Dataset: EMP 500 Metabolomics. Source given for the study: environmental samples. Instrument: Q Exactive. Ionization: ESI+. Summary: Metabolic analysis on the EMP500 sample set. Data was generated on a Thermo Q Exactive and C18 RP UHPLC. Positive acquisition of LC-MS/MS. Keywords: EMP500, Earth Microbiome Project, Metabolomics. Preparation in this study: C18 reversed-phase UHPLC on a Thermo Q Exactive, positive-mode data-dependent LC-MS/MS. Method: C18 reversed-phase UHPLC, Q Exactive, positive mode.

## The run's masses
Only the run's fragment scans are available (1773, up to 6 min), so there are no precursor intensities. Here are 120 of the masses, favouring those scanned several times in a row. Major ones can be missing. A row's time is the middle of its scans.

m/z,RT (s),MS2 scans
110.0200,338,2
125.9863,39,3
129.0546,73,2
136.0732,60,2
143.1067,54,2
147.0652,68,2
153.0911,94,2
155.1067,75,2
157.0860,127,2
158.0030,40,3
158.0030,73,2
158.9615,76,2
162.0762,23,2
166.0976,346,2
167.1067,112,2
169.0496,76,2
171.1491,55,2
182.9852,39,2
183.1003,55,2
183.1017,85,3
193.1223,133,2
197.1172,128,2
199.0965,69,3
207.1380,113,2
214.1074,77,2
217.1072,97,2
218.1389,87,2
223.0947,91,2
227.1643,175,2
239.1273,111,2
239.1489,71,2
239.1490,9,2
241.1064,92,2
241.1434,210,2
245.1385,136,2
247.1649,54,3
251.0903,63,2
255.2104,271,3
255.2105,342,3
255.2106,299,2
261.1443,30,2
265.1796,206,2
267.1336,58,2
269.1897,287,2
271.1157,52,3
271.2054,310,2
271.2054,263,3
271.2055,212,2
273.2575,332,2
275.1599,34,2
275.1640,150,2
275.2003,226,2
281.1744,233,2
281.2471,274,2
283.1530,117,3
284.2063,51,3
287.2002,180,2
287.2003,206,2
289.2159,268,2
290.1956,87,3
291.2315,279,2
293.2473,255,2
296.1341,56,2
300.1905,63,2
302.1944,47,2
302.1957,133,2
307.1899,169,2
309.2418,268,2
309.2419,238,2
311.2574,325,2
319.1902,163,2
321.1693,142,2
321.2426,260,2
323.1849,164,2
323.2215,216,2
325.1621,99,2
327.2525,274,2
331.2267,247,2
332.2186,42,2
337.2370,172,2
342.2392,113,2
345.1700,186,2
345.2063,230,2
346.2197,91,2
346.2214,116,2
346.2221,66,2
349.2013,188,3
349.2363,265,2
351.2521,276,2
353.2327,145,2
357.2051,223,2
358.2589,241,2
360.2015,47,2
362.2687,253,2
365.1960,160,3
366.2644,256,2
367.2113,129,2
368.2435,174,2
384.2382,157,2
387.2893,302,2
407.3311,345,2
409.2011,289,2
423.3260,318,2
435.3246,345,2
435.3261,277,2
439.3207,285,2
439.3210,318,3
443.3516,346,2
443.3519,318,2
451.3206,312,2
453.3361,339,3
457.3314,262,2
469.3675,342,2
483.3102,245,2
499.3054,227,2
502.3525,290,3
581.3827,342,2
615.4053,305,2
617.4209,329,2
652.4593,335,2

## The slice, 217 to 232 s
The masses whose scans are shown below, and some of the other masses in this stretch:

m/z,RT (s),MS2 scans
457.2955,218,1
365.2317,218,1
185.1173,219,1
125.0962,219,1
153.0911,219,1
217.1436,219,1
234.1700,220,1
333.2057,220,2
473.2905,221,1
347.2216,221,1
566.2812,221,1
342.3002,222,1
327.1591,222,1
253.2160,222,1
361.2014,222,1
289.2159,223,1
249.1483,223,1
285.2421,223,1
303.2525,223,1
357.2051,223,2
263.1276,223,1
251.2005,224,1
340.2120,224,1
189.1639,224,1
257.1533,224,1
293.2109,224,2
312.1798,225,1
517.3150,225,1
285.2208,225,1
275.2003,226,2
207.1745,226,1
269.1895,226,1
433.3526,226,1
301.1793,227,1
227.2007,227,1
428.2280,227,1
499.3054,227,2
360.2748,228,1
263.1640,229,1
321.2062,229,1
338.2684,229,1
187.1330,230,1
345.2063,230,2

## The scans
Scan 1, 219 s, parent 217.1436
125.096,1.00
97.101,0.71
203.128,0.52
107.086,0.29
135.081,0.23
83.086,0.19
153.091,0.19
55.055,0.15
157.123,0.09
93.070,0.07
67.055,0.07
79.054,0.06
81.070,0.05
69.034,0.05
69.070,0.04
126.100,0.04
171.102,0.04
[M+H]+ of C11H20O4, probably Dimethyl azelate, COC(=O)CCCCCCCC(=O)OC. Estimated probability 0.71. Class: Fatty Acyls.
Candidates for C11H20O4 [M+H]+, with the chance of each:
  Dimethyl azelate, COC(=O)CCCCCCCC(=O)OC, p=0.71
  10-Methoxy-10-oxodecanoic acid, COC(=O)CCCCCCCCC(=O)O, p=0.04
  something else, p=0.25
Assigned peaks:
  55.055 C4H7+
  67.055 C5H7+
  69.034 C4H5O+
  69.070 C5H9+
  79.054 C6H7+
  81.070 C6H9+
  83.086 C6H11+
  93.070 C7H9+
  97.101 C7H13+
  107.086 C8H11+
  125.096 C8H13O+ (C3H8O3 lost)
  135.081 C9H11O+
  153.091 C9H13O2+
  157.123 C9H17O2+ (piece *CCCCCCCC(=O)OC)
  203.128 C10H19O4+ (CH2 lost)

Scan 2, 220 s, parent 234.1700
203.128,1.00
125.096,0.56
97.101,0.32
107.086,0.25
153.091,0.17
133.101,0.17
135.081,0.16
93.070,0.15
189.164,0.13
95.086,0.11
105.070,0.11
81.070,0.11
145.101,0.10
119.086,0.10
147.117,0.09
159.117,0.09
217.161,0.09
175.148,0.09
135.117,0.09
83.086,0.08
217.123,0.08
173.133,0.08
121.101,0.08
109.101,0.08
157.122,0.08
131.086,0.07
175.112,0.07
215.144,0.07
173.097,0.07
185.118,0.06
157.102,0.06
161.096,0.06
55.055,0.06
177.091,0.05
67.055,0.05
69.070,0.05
Appears at about the same time as scan 1, and the two masses fit one molecule, C11H20O4, as [M+H]+ there and [M+NH4]+ here. That would make the ion C11H24NO4+.
Candidates for C11H20O4 [M+NH4]+, with the chance of each:
  Dimethyl azelate, COC(=O)CCCCCCCC(=O)OC, p=0.32
  something else, p=0.68
Assigned peaks:
  55.055 C4H7+
  67.055 C5H7+
  69.070 C5H9+
  81.070 C6H9+
  83.086 C6H11+
  93.070 C7H9+
  95.086 C7H11+
  97.101 C7H13+
  105.070 C8H9+
  107.086 C8H11+
  109.101 C8H13+
  119.086 C9H11+
  125.096 C8H13O+
  135.081 C9H11O+
  153.091 C9H13O2+
  157.122 C9H17O2+ (C2H7NO2 lost)
  185.118 C10H17O3+
  203.128 C10H19O4+ (CH5N lost)

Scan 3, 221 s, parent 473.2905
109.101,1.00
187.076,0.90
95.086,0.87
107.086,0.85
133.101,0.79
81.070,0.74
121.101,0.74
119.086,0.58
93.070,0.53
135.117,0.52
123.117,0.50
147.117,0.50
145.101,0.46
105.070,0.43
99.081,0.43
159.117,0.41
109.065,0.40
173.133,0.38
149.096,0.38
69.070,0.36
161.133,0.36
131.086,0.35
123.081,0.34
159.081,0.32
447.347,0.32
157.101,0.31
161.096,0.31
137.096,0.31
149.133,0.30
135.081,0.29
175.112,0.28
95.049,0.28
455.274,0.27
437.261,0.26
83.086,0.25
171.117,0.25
Ranked ion formulas (unconfirmed): C28H41O6+ 0.70. If C28H41O6+: assigned product ions: 187.076 C12H11O2+, 175.112 C12H15O+, 171.117 C13H15+, 161.133 C12H17+, 161.096 C11H13O+, 159.081 C11H11O+, 157.101 C12H13+, 149.133 C11H17+, 137.096 C9H13O+, 135.081 C9H11O+, 123.081 C8H11O+, 119.086 C9H11+, 109.101 C8H13+, 109.065 C7H9O+, 107.086 C8H11+, 105.070 C8H9+, 99.081 C6H11O+, 95.086 C7H11+, 95.049 C6H7O+, 93.070 C7H9+, 83.086 C6H11+, 81.070 C6H9+, 69.070 C5H9+. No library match.

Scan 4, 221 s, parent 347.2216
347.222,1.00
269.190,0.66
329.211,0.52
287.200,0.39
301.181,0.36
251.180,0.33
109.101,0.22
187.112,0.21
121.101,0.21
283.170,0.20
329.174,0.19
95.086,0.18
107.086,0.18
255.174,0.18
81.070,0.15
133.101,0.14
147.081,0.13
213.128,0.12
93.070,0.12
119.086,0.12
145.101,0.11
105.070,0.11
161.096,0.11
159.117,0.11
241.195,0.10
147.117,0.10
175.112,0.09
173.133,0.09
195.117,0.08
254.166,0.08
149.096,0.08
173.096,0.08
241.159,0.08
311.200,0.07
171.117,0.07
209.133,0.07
Composition C21H31O4+; not identified further. Estimated probability 1.00.
Assigned peaks:
  81.070 C6H9+
  93.070 C7H9+
  95.086 C7H11+
  105.070 C8H9+
  107.086 C8H11+
  109.101 C8H13+
  119.086 C9H11+
  147.081 C10H11O+
  161.096 C11H13O+
  171.117 C13H15+
  173.096 C12H13O+
  175.112 C12H15O+
  187.112 C13H15O+
  213.128 C15H17O+
  241.159 C17H21O+
  241.195 C18H25+
  251.180 C19H23+
  254.166 C18H22O+•
  255.174 C18H23O+ (C3H8O3 lost)
  269.190 C19H25O+ (C2H6O3 lost)
  283.170 C19H23O2+
  287.200 C19H27O2+ (C2H4O2 lost)
  301.181 C19H25O3+ (C2H6O lost)
  311.200 C21H27O2+ (2 H2O lost)
  329.211 C21H29O3+ (H2O lost)
  347.222 C21H31O4+ (precursor)

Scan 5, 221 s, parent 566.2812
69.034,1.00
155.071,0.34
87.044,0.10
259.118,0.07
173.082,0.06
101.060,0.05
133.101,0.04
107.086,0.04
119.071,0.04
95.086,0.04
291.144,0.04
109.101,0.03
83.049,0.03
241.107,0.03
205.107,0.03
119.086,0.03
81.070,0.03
Likely formula C25H40O13 ([M+NH4]+, ion C25H44NO13+). Estimated probability 0.94. Class: Carboxylic acids and derivatives.
Candidates for C25H40O13 [M+NH4]+, with the chance of each:
  COC(=O)CC(C)OC(=O)CC(C)OC(=O)CC(C)OC(=O)CC(C)OC(=O)CC(C)OC(=O)CC(C)O (in silico), p=0.20
  something else, p=0.80
Assigned peaks:
  69.034 C4H5O+
  87.044 C4H7O2+
  101.060 C5H9O2+
  107.086 C8H11+
  155.071 C8H11O3+
  173.082 C8H13O4+
  259.118 C12H19O6+

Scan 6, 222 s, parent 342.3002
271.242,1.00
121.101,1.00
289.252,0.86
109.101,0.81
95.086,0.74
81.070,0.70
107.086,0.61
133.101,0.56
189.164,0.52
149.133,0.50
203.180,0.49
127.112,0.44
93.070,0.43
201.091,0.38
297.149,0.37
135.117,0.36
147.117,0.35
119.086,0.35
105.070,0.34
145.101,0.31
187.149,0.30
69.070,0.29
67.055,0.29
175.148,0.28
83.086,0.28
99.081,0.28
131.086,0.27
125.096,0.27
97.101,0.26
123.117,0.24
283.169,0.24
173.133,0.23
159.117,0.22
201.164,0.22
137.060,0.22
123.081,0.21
Tentative composition C20H40NO3+. Estimated probability 0.84.
Assigned peaks:
  67.055 C5H7+
  69.070 C5H9+
  81.070 C6H9+
  83.086 C6H11+
  93.070 C7H9+
  95.086 C7H11+
  97.101 C7H13+
  99.081 C6H11O+
  105.070 C8H9+
  107.086 C8H11+
  109.101 C8H13+
  119.086 C9H11+
  123.081 C8H11O+
  125.096 C8H13O+
  127.112 C8H15O+
  137.060 C8H9O2+
  149.133 C11H17+
  175.148 C13H19+
  187.149 C14H19+
  271.242 C20H31+
  289.252 C20H33O+ (2 H2O + NH3 lost)

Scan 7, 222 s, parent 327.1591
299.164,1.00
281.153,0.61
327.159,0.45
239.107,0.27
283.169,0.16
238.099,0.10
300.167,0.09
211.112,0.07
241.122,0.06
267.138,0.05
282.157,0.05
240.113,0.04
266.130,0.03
Composition C20H23O4+; not identified further. Estimated probability 1.00.
Assigned peaks:
  211.112 C15H15O+
  239.107 C16H15O2+ (C4H8O2 lost)
  241.122 C16H17O2+ (C4H6O2 lost)
  267.138 C18H19O2+ (C2H4O2 lost)
  281.153 C19H21O2+ (CH2O2 lost)
  283.169 C19H23O2+ (CO2 lost)
  299.164 C19H23O3+ (CO lost)
  327.159 C20H23O4+ (precursor)

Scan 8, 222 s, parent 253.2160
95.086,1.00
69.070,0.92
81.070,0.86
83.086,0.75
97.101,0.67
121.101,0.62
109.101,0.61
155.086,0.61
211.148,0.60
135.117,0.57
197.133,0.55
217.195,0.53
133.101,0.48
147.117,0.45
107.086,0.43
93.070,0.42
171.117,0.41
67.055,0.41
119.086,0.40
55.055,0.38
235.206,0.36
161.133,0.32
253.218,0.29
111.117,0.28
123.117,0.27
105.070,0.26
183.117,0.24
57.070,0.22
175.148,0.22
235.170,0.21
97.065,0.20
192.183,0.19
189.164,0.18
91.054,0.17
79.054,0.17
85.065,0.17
Composition C16H29O2+; not identified further. Estimated probability 1.00. Class: Fatty Acyls.
Assigned peaks:
  55.055 C4H7+
  57.070 C4H9+
  67.055 C5H7+
  69.070 C5H9+
  79.054 C6H7+
  81.070 C6H9+
  83.086 C6H11+
  85.065 C5H9O+
  91.054 C7H7+
  93.070 C7H9+
  95.086 C7H11+
  97.065 C6H9O+
  97.101 C7H13+
  105.070 C8H9+
  107.086 C8H11+
  109.101 C8H13+
  111.117 C8H15+
  119.086 C9H11+
  175.148 C13H19+
  189.164 C14H21+
  217.195 C16H25+ (2 H2O lost)
  235.206 C16H27O+ (H2O lost)
  253.218 C16H29O2+ (precursor)

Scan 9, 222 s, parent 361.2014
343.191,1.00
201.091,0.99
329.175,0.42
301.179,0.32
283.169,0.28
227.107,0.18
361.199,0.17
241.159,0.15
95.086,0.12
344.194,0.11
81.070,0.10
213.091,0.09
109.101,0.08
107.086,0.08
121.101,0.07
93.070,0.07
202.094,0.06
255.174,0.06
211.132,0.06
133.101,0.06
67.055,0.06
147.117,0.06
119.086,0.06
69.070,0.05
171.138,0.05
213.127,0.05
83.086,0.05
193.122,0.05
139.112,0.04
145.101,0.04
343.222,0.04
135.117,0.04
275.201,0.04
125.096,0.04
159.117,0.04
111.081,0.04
Composition C21H29O5+; not identified further. Estimated probability 1.00. Class: Prenol lipids.
Assigned peaks:
  67.055 C5H7+
  69.070 C5H9+
  81.070 C6H9+
  83.086 C6H11+
  93.070 C7H9+
  95.086 C7H11+
  107.086 C8H11+
  109.101 C8H13+
  119.086 C9H11+
  125.096 C8H13O+
  139.112 C9H15O+
  171.138 C10H19O2+
  193.122 C12H17O2+
  201.091 C13H13O2+
  211.132 C12H19O3+
  213.091 C14H13O2+
  213.127 C15H17O+
  227.107 C15H15O2+
  241.159 C17H21O+
  255.174 C18H23O+
  275.201 C18H27O2+ (C3H2O3 lost)
  283.169 C19H23O2+ (C2H6O3 lost)
  301.179 C19H25O3+ (C2H4O2 lost)
  329.175 C20H25O4+ (CH4O lost)
  343.191 C21H27O4+ (H2O lost)
  361.199 C21H29O5+ (precursor)

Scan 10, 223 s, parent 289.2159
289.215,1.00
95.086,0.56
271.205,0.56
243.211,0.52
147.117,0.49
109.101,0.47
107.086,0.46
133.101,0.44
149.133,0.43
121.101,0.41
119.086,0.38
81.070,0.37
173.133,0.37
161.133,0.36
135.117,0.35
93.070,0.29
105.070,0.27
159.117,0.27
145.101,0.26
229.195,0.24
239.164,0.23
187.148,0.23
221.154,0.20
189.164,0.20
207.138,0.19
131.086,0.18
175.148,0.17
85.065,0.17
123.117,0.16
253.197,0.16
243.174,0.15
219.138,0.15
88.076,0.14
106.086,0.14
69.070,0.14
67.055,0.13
Composition C19H29O2+; not identified further. Estimated probability 1.00.
Assigned peaks:
  67.055 C5H7+
  69.070 C5H9+
  81.070 C6H9+
  85.065 C5H9O+
  93.070 C7H9+
  95.086 C7H11+
  105.070 C8H9+
  107.086 C8H11+
  109.101 C8H13+
  119.086 C9H11+
  149.133 C11H17+
  161.133 C12H17+
  175.148 C13H19+
  187.148 C14H19+
  189.164 C14H21+
  207.138 C13H19O2+ (C6H10 lost)
  219.138 C14H19O2+ (C5H10 lost)
  221.154 C14H21O2+ (C5H8 lost)
  229.195 C17H25+ (C2H4O2 lost)
  243.174 C17H23O+ (C2H6O lost)
  243.211 C18H27+ (CH2O2 lost)
  271.205 C19H27O+ (H2O lost)
  289.215 C19H29O2+ (precursor)

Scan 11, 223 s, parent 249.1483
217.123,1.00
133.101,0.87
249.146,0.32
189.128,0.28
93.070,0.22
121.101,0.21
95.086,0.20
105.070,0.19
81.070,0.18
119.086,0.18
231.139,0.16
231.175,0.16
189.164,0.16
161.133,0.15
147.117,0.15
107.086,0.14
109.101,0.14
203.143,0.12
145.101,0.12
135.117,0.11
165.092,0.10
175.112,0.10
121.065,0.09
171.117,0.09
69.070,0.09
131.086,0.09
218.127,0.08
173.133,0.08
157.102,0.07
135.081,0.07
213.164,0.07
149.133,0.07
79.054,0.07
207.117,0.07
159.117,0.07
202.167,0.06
Composition C15H21O3+; not identified further. Estimated probability 1.00.
Assigned peaks:
  69.070 C5H9+
  79.054 C6H7+
  81.070 C6H9+
  93.070 C7H9+
  95.086 C7H11+
  105.070 C8H9+
  107.086 C8H11+
  109.101 C8H13+
  119.086 C9H11+
  121.065 C8H9O+
  135.081 C9H11O+
  149.133 C11H17+
  157.102 C12H13+ (C3H8O3 lost)
  161.133 C12H17+ (C3H4O3 lost)
  165.092 C10H13O2+ (C5H8O lost)
  171.117 C13H15+ (C2H6O3 lost)
  175.112 C12H15O+ (C3H6O2 lost)
  189.128 C13H17O+ (C2H4O2 lost)
  203.143 C14H19O+ (CH2O2 lost)
  217.123 C14H17O2+ (CH4O lost)
  231.139 C15H19O2+ (H2O lost)

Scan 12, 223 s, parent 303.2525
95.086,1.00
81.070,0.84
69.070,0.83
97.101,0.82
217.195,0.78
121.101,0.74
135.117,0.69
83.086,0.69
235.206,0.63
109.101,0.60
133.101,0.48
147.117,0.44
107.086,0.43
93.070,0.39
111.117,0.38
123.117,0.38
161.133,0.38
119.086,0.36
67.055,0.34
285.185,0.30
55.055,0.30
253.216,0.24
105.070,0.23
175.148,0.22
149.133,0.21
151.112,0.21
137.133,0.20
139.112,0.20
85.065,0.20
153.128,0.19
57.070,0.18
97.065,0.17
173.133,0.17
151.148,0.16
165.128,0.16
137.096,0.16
Likely formula C17H34O4 ([M+H]+, ion C17H35O4+). Estimated probability 0.92.
Assigned peaks:
  55.055 C4H7+
  57.070 C4H9+
  67.055 C5H7+
  69.070 C5H9+
  81.070 C6H9+
  83.086 C6H11+
  85.065 C5H9O+
  93.070 C7H9+
  95.086 C7H11+
  97.065 C6H9O+
  97.101 C7H13+
  105.070 C8H9+
  107.086 C8H11+
  109.101 C8H13+
  111.117 C8H15+
  119.086 C9H11+
  137.096 C9H13O+
  137.133 C10H17+
  139.112 C9H15O+
  149.133 C11H17+
  151.112 C10H15O+
  151.148 C11H19+
  153.128 C10H17O+
  161.133 C12H17+
  165.128 C11H17O+
  217.195 C16H25+
  235.206 C16H27O+
  253.216 C16H29O2+

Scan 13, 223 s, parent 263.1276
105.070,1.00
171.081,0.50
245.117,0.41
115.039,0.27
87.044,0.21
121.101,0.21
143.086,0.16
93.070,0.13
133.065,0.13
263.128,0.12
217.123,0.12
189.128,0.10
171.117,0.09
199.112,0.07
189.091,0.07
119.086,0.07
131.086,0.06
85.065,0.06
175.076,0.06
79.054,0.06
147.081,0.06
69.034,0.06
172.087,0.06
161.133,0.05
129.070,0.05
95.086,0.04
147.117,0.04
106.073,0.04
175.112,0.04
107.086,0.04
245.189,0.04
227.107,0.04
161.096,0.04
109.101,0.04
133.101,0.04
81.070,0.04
Composition C15H19O4+; not identified further. Estimated probability 0.99.
Assigned peaks:
  69.034 C4H5O+
  79.054 C6H7+
  85.065 C5H9O+
  87.044 C4H7O2+
  93.070 C7H9+
  95.086 C7H11+
  105.070 C8H9+
  115.039 C5H7O3+
  119.086 C9H11+
  129.070 C10H9+
  133.065 C9H9O+
  143.086 C11H11+
  147.081 C10H11O+
  161.133 C12H17+
  171.081 C12H11O+ (C3H8O3 lost)
  171.117 C13H15+ (C2H4O4 lost)
  175.076 C11H11O2+ (C4H8O2 lost)
  189.091 C12H13O2+ (C3H6O2 lost)
  189.128 C13H17O+ (C2H2O3 lost)
  199.112 C14H15O+ (CH2O2 + H2O lost)
  217.123 C14H17O2+ (CH2O2 lost)
  245.117 C15H17O3+ (H2O lost)
  263.128 C15H19O4+ (precursor)

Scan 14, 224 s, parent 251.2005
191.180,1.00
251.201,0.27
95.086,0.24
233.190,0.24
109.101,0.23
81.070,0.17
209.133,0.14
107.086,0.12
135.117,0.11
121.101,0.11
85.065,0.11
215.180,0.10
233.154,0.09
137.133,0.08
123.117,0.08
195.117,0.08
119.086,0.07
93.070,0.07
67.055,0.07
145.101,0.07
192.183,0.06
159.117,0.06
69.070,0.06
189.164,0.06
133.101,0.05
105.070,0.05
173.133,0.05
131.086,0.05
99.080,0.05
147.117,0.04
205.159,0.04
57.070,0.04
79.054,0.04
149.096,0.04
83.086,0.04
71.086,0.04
Likely formula C16H26O2 ([M+H]+, ion C16H27O2+). Estimated probability 0.96.
Candidates for C16H26O2 [M+H]+, with the chance of each:
  Sclareolide, CC1(C)CCCC2(C)C1CCC1(C)OC(=O)CC12, p=0.11
  something else, p=0.89
Assigned peaks:
  57.070 C4H9+
  67.055 C5H7+
  69.070 C5H9+
  81.070 C6H9+
  85.065 C5H9O+
  93.070 C7H9+
  95.086 C7H11+
  99.080 C6H11O+
  105.070 C8H9+
  107.086 C8H11+
  109.101 C8H13+
  119.086 C9H11+
  137.133 C10H17+
  189.164 C14H21+ (C2H6O2 lost)
  191.180 C14H23+ (C2H4O2 lost)
  205.159 C14H21O+ (C2H6O lost)
  215.180 C16H23+ (2 H2O lost)
  233.190 C16H25O+ (H2O lost)
  251.201 C16H27O2+ (precursor)

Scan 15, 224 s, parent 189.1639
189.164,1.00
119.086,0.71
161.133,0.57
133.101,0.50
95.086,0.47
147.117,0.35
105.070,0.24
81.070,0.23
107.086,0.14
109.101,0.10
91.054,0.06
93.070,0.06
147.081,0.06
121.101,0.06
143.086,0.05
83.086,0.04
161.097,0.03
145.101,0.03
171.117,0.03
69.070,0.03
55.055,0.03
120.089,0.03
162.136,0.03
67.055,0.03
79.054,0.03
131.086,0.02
Composition C14H21+; not identified further. Estimated probability 1.00.
Assigned peaks:
  55.055 C4H7+
  69.070 C5H9+
  81.070 C6H9+
  83.086 C6H11+
  91.054 C7H7+ (C7H14 lost)
  93.070 C7H9+ (C7H12 lost)
  95.086 C7H11+ (C7H10 lost)
  105.070 C8H9+ (C6H12 lost)
  107.086 C8H11+ (C6H10 lost)
  109.101 C8H13+ (C6H8 lost)
  119.086 C9H11+ (C5H10 lost)
  161.133 C12H17+ (C2H4 lost)
  189.164 C14H21+ (precursor)

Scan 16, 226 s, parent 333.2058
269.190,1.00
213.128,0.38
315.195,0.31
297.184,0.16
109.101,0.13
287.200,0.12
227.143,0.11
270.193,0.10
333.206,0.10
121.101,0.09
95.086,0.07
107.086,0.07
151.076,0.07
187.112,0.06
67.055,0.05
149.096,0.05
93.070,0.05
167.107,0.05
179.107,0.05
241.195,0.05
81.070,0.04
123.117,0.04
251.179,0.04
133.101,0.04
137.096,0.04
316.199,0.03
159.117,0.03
Level 3: related to the [M+H-H2O]+ ion of 12,15-dihydroxy-7-methyl-8-oxabicyclo[11.3.0]hexadeca-2,10-dien-9-one, CC1CCCC=CC2CC(O)CC2C(O)C=CC(=O)O1, with +C4H6O (+70.0419 Da). Ion formula C20H29O4+. Treat the relationship as a lead only.
Assigned peaks:
  67.055 C5H7+
  81.070 C6H9+
  93.070 C7H9+
  95.086 C7H11+
  107.086 C8H11+
  109.101 C8H13+
  137.096 C9H13O+
  151.076 C9H11O2+
  187.112 C13H15O+
  213.128 C15H17O+
  227.143 C16H19O+
  269.190 C19H25O+ (CH2O2 + H2O lost)
  287.200 C19H27O2+ (CH2O2 lost)
  297.184 C20H25O2+ (2 H2O lost)
  315.195 C20H27O3+ (H2O lost)
  333.206 C20H29O4+ (precursor)

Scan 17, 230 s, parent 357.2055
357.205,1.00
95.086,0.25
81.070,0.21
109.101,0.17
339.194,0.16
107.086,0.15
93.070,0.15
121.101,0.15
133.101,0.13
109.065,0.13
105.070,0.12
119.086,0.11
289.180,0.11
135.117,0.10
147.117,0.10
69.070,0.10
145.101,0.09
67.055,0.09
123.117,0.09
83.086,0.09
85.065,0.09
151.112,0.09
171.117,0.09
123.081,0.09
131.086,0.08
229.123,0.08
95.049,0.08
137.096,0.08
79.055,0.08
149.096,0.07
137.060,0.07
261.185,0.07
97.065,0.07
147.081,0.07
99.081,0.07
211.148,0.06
Tentative composition C20H30NaO4+. A better scan would help confirm this. Estimated probability 0.83.
Assigned peaks:
  67.055 C5H7+
  69.070 C5H9+
  79.055 C6H7+
  81.070 C6H9+
  83.086 C6H11+
  85.065 C5H9O+
  93.070 C7H9+
  95.049 C6H7O+
  95.086 C7H11+
  97.065 C6H9O+
  99.081 C6H11O+
  105.070 C8H9+
  107.086 C8H11+
  109.065 C7H9O+
  109.101 C8H13+
  119.086 C9H11+
  123.081 C8H11O+
  137.060 C8H9O2+
  137.096 C9H13O+
  147.081 C10H11O+
  151.112 C10H15O+
  171.117 C13H15+
  211.148 C16H19+
  229.123 C15H17O2+
  261.185 C17H25O2+ (C3H5NaO2 lost)
  289.180 C18H25O3+ (C2H5NaO lost)
  339.194 C20H28NaO3+ (H2O lost)
  357.205 C20H30NaO4+ (precursor)

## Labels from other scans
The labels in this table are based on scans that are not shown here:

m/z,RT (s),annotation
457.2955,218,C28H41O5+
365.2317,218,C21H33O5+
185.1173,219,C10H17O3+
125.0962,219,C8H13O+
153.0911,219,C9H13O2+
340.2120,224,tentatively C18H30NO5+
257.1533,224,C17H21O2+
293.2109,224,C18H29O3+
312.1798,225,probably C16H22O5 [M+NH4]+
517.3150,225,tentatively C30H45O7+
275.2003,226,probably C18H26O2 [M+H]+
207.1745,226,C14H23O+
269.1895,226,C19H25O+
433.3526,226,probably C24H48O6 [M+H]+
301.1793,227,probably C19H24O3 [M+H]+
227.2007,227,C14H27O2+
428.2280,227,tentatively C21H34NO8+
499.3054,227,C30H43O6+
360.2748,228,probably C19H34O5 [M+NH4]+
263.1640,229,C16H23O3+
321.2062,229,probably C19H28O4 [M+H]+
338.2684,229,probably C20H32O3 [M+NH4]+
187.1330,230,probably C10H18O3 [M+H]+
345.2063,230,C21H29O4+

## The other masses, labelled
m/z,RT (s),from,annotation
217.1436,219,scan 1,"likely Dimethyl azelate, C11H20O4 [M+H]+"
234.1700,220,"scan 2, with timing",probably [M+NH4]+ of the molecule that gives 217.1436 (likely Dimethyl azelate)
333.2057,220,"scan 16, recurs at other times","C20H29O4+ (perhaps background, or a peak's tail)"
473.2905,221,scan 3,unknown
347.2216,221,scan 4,C21H31O4+
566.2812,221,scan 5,probably C25H40O13 [M+NH4]+
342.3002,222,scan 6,tentatively C20H40NO3+
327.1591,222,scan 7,C20H23O4+
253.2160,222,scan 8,C16H29O2+
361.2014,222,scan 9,C21H29O5+
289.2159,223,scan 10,C19H29O2+
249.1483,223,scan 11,C15H21O3+
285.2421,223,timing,probably [M+H-H2O]+ of the molecule that gives 303.2525 (C17H34O4)
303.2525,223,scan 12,probably C17H34O4 [M+H]+
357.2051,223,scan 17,tentatively C20H30NaO4+
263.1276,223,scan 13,C15H19O4+
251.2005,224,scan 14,probably C16H26O2 [M+H]+
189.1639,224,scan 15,C14H21+
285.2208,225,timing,probably [M+H-2H2O]+ of the molecule that gives 338.2684 (C20H32O3)

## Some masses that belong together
- At 219 s, 2 masses probably come from one molecule, likely Dimethyl azelate (C11H20O4): 217.1436 [M+H]+ and 234.1700 [M+NH4]+.
- At 223 s, 2 masses probably come from one molecule, C17H34O4: 303.2525 [M+H]+ and 285.2421 [M+H-H2O]+.
- At 229 s, 2 masses probably come from one molecule, C20H32O3: 338.2684 [M+NH4]+ and 285.2208 [M+H-2H2O]+.